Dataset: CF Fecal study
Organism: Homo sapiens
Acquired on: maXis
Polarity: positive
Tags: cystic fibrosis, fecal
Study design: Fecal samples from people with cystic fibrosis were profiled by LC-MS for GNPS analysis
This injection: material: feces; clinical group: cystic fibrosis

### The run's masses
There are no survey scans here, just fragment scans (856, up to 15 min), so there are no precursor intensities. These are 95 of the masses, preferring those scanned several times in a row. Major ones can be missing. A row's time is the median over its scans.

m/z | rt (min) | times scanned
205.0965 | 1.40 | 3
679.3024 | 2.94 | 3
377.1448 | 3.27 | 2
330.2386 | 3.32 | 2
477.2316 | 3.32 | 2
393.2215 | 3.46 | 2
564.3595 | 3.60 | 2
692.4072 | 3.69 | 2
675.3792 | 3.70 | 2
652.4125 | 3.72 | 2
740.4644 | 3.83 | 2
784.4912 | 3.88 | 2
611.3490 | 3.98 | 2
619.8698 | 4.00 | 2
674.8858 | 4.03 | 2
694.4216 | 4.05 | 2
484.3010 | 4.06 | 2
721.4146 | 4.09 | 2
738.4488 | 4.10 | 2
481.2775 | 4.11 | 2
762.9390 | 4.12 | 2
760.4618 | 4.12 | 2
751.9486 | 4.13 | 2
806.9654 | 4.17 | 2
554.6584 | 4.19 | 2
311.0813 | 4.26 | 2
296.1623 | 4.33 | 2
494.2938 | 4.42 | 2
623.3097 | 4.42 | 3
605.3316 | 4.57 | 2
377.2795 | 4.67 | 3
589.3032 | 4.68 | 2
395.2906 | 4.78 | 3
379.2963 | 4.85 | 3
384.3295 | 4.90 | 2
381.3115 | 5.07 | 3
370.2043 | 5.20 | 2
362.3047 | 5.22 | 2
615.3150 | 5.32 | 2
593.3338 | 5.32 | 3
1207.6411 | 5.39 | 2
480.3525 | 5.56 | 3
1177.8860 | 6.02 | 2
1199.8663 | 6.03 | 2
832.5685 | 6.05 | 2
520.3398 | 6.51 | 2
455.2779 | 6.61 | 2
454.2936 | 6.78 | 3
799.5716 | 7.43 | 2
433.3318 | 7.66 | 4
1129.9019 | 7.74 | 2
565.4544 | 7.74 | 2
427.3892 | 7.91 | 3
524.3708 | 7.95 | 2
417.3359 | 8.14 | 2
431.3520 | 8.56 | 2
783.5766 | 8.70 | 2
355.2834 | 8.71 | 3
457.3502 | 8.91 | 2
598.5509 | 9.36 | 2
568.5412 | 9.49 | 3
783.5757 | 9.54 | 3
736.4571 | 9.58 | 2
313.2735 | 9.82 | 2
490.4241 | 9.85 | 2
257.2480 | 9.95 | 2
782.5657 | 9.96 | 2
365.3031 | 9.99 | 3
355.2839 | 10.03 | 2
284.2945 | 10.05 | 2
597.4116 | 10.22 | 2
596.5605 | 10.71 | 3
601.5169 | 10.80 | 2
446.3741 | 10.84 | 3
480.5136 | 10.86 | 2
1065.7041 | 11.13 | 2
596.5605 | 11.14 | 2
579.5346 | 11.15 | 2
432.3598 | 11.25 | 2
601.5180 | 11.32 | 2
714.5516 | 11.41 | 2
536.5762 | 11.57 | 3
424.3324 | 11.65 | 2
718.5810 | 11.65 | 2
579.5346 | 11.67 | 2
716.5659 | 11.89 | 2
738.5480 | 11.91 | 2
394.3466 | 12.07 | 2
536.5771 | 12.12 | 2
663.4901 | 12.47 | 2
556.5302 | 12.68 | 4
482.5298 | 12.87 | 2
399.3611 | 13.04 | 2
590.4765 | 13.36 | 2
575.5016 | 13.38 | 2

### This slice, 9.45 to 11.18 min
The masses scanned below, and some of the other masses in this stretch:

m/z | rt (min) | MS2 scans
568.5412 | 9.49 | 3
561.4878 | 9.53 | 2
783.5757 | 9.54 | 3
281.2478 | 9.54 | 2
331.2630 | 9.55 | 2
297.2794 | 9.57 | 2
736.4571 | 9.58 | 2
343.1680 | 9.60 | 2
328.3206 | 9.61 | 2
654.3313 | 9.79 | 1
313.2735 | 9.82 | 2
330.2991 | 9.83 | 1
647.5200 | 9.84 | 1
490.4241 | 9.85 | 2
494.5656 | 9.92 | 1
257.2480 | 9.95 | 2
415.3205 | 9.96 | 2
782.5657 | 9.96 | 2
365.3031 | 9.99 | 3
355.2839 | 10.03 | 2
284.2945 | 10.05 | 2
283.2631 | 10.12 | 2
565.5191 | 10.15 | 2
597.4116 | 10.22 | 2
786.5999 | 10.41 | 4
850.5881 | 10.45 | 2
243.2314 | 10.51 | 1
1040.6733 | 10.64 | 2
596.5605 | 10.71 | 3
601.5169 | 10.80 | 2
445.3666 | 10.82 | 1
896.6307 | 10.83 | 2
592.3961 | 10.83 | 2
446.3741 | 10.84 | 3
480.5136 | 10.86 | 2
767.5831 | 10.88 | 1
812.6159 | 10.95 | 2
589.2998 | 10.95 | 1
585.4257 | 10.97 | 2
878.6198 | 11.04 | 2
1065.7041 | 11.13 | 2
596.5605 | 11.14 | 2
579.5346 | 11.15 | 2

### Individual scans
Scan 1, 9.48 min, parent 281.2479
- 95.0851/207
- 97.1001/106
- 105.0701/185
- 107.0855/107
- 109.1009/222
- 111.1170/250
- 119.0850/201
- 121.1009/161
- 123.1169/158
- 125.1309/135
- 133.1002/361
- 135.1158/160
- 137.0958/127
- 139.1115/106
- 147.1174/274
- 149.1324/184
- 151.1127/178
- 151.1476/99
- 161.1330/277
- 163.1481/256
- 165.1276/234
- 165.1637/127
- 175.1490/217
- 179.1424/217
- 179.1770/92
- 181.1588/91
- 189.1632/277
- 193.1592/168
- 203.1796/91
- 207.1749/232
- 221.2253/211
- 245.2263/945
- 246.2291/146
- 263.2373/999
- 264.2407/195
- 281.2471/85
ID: Mass differences fit H2O to 263.2373, 2 H2O to 245.2263, C2H4O2 to 221.2253. Fragments: 263.2373 C18H31O+, 245.2263 C18H29+, 147.1174 C11H15+, 133.1002 C10H13+. Likely formula C18H32O2 ([M+H]+, ion C18H33O2+). Confidence 0.82. Class: Fatty Acyls.

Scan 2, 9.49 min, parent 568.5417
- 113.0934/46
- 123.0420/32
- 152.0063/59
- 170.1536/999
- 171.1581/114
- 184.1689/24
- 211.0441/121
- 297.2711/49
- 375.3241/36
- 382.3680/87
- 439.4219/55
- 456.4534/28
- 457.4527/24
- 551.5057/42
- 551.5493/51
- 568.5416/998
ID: Ranked ion formulas (unconfirmed): C39H70NO+ 0.12.

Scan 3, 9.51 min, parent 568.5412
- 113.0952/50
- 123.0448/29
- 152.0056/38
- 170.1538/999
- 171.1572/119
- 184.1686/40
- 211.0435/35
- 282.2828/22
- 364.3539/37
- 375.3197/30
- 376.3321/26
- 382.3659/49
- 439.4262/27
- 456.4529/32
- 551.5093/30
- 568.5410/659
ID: Ranked ion formulas (unconfirmed): C39H70NO+ 0.19; C34H70N3O3+ 0.08.

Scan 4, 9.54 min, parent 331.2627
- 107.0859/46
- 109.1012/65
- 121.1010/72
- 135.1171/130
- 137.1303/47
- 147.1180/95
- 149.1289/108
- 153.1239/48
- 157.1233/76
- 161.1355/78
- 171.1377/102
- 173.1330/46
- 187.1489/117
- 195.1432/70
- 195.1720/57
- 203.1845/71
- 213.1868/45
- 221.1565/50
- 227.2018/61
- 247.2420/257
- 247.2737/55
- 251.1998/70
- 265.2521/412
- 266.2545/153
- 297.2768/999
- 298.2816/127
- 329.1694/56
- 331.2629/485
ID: Ion formula C22H35O2+; adduct and structure open. A better scan would help confirm this.

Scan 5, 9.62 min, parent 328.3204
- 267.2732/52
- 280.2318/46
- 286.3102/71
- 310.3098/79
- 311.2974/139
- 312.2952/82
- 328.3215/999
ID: Mass differences fit H2O to 310.3098, C2H2O to 286.3102. Ion formula C20H42NO2+; adduct and structure open. A better scan would help confirm this.

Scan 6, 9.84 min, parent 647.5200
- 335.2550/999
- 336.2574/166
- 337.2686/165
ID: Best ion formula, uncertain: C38H72NaO6+. Confidence 0.65.

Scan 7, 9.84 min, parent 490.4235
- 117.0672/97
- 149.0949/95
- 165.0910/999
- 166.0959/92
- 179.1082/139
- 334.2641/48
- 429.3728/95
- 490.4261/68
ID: Fragments: 429.3728 C29H49O2+, 165.0910 C10H13O2+, 149.0949 C10H13O+. Ion formula C31H56NO3+; adduct and structure open. Confidence 0.96. Class: Prenol lipids.

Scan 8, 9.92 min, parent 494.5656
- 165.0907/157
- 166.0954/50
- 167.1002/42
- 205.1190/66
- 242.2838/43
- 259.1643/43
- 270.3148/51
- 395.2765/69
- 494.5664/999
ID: Fragments: 270.3148 C18H40N+, 242.2838 C16H36N+. Best ion formula, uncertain: C34H72N+.

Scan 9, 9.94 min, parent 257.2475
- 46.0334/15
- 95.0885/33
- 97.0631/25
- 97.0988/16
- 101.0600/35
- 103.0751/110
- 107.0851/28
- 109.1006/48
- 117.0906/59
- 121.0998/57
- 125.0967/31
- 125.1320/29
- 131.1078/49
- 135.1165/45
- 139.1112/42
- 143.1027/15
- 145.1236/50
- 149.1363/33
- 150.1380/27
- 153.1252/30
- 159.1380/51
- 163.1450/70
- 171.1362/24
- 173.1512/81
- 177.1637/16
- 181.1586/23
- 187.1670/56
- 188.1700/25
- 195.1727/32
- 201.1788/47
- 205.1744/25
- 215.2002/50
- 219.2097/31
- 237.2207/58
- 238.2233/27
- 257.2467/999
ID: Mass differences fit C3H6 to 215.2002. Best ion formula, uncertain: C16H33O2+.

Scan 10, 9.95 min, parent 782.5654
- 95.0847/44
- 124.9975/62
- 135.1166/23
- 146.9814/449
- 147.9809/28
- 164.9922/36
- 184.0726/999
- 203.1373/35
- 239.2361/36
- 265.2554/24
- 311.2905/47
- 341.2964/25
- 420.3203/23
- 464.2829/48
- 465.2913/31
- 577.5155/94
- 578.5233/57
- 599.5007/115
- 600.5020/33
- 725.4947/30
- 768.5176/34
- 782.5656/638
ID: Assigned product ions: 146.9814 C2H5NaO4P+, 95.0847 C7H11+. Ion formula C42H82NNaO8P+; adduct and structure open. Confidence 0.97. Class: Glycerophospholipids.

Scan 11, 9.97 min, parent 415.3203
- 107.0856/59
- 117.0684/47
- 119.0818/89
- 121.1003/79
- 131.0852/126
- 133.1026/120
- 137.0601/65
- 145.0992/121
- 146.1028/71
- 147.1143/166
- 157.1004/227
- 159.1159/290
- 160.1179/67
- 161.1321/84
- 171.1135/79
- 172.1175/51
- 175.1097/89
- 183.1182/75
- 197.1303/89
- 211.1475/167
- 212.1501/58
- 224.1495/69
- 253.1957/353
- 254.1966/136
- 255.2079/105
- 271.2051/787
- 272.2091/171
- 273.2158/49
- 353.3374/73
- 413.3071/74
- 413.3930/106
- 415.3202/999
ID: [M+H]+ of C27H42O3; probably diosgenin, CC1CCC2(OC1)OC1CC3C4CC=C5CC(O)CCC5(C)C4CCC3(C)C1C2C or a near isomer. A better scan would help confirm this. Confidence 0.73.
Ranked candidates for C27H42O3 [M+H]+:
- diosgenin, CC1CCC2(OC1)OC1CC3C4CC=C5CC(O)CCC5(C)C4CCC3(C)C1C2C: 0.40
- CC1CCC2(OC1)OC1CC3C4CC(O)C5CC=CCC5(C)C4CCC3(C)C1C2C: 0.06
- Pseudodiosgenin, CC1=C(CCC(C)CO)OC2CC3C4CC=C5CC(O)CCC5(C)C4CCC3(C)C12: 0.03
- none of these: 0.51

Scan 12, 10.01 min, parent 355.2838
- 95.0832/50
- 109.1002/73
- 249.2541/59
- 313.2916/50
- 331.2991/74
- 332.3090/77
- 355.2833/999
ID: Best ion formula, uncertain: C21H39O4+. A better scan would help confirm this.

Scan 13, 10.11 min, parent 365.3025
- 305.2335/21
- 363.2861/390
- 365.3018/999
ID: Best ion formula, uncertain: C23H41O3+. A better scan would help confirm this.

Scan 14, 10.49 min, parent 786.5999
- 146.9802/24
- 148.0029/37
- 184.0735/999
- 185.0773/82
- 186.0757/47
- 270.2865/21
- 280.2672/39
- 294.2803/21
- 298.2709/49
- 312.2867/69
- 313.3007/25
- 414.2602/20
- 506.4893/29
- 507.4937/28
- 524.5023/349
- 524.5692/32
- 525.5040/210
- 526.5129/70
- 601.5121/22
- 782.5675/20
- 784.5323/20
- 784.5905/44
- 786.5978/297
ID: Best ion formula, uncertain: C44H85NO8P+. A better scan would help confirm this. Confidence 0.79.

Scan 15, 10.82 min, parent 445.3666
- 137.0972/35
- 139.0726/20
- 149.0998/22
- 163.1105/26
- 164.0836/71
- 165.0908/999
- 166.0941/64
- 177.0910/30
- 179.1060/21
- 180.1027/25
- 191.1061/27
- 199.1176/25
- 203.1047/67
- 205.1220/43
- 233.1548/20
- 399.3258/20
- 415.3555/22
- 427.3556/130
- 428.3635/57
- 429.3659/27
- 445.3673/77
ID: Fragment formulas: 427.3556 C29H47O2+, 205.1220 C13H17O2+, 165.0908 C10H13O2+. Ion formula C29H49O3+; adduct and structure open. Confidence 1.00. Class: Prenol lipids.

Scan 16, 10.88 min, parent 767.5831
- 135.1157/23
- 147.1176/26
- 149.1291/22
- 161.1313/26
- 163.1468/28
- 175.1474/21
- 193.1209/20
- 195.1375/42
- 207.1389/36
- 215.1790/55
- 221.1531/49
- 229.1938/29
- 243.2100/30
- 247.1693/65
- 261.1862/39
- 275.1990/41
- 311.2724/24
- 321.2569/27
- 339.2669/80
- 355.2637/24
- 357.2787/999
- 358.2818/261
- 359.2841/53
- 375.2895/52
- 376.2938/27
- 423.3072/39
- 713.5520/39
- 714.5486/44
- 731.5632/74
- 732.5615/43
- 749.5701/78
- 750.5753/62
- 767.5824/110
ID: Fragment formulas: 749.5701 C48H77O6+, 357.2787 C24H37O2+, 339.2669 C24H35O+. Ion formula C48H79O7+; adduct and structure open. Confidence 1.00. Class: Steroids and steroid derivatives.

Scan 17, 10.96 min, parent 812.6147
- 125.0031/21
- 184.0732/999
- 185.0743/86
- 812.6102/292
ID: Likely formula C46H86NO8P ([M+H]+, ion C46H87NO8P+). Confidence 0.97. Class: Glycerophospholipids.

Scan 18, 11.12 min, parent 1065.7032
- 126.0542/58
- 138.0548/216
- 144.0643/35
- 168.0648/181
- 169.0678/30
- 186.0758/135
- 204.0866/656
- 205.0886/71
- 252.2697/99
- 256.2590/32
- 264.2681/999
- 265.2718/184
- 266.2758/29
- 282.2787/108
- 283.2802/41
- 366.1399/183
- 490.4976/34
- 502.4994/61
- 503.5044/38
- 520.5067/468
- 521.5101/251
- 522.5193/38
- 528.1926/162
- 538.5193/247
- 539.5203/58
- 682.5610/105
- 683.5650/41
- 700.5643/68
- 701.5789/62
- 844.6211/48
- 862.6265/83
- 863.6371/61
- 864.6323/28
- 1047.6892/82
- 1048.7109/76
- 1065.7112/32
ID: Fragment formulas: 264.2681 C18H34N+, 204.0866 C8H14NO5+. [M+H]+ of C54H100N2O18; a weak lead is CCCCCCCCCCCCCC=CC(O)C(COC1OC(CO)C(OC2OC(CO)C(O)C(OC3OC(CO)C(O)C(O)C3NC(C)=O)C2O)C(O)C1O)NC(=O)CCCCCCCCCCCCCCC or something close to it. Confidence 0.53. Class: Sphingolipids.
Ranked candidates for C54H100N2O18 [M+H]+:
- CCCCCCCCCCCCCC=CC(O)C(COC1OC(CO)C(OC2OC(CO)C(O)C(OC3OC(CO)C(O)C(O)C3NC(C)=O)C2O)C(O)C1O)NC(=O)CCCCCCCCCCCCCCC: 0.18
- GA2 d18:1/16:0, CCCCCCCCCCCCCC=CC(O)C(COC1OC(CO)C(OC2OC(CO)C(OC3OC(CO)C(O)C(O)C3NC(C)=O)C(O)C2O)C(O)C1O)NC(=O)CCCCCCCCCCCCCCC: 0.17
- none of these: 0.65

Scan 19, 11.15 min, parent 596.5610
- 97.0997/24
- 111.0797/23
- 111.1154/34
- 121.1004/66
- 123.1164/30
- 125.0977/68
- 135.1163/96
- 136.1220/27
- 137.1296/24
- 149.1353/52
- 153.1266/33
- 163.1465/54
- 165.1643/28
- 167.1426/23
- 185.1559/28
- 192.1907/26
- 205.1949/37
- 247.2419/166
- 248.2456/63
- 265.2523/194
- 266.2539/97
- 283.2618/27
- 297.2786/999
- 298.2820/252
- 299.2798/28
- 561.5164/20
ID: Assigned product ions: 297.2786 C19H37O2+, 265.2523 C18H33O+, 247.2419 C18H31+, 135.1163 C10H15+, 121.1004 C9H13+. Likely formula C37H70O4 ([M+NH4]+, ion C37H74NO4+). Confidence 0.81.

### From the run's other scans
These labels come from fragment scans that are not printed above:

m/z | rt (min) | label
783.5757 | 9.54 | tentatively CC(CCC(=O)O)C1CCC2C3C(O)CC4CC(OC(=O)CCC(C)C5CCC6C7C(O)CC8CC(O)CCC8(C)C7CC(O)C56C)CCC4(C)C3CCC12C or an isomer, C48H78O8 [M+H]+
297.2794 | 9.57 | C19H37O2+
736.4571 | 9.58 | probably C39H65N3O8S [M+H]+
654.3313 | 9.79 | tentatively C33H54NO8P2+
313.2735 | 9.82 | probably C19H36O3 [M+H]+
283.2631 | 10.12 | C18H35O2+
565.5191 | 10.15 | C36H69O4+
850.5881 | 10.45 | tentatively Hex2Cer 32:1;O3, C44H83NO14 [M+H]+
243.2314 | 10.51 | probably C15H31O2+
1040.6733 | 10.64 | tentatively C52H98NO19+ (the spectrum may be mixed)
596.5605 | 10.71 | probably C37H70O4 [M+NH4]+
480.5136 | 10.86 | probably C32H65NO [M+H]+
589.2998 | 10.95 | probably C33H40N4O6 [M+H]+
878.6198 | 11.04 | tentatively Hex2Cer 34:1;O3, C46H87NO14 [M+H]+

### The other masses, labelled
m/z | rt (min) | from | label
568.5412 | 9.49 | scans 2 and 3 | no label
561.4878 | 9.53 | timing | probably [2M+H]+ of the molecule that gives 281.2478 (C18H32O2)
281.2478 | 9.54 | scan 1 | probably C18H32O2 [M+H]+
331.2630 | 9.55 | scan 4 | probably C22H35O2+
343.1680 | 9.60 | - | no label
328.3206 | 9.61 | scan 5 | probably C20H42NO2+
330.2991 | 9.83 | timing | probably [M+NH4]+ of the molecule that gives 313.2735 (C19H36O3)
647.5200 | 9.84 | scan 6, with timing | probably [2M+Na]+ of the molecule that gives 313.2735 (C19H36O3)
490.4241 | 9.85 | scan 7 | C31H56NO3+
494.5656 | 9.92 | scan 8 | tentatively C34H72N+
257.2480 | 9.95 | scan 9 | tentatively C16H33O2+
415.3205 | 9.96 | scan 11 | likely diosgenin or an isomer, C27H42O3 [M+H]+
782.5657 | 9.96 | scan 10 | C42H82NNaO8P+
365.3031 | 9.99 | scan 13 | tentatively C23H41O3+
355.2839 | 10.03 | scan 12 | tentatively C21H39O4+
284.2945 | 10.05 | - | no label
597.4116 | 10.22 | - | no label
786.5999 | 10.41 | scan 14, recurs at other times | tentatively C44H85NO8P+ (perhaps background, or a peak's tail)
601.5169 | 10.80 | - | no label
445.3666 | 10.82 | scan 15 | C29H49O3+
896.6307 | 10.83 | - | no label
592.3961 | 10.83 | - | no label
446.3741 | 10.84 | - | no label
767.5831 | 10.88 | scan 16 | C48H79O7+
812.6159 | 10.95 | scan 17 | probably C46H86NO8P [M+H]+
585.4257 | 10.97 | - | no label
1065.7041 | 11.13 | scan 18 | tentatively CCCCCCCCCCCCCC=CC(O)C(COC1OC(CO)C(OC2OC(CO)C(O)C(OC3OC(CO)C(O)C(O)C3NC(C)=O)C2O)C(O)C1O)NC(=O)CCCCCCCCCCCCCCC or an isomer, C54H100N2O18 [M+H]+
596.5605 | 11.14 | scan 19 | probably C37H70O4 [M+NH4]+
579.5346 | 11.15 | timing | probably [M+H]+ of the molecule that gives 596.5605 (C37H70O4)

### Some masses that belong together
- At 9.54 min, 2 masses probably come from one molecule, C18H32O2: 281.2478 [M+H]+ and 561.4878 [2M+H]+.
- At 9.82 min, 3 masses probably come from one molecule, C19H36O3: 313.2735 [M+H]+, 330.2991 [M+NH4]+ and 647.5200 [2M+Na]+.
- At 11.14 min, 2 masses probably come from one molecule, C37H70O4: 596.5605 [M+NH4]+ and 579.5346 [M+H]+.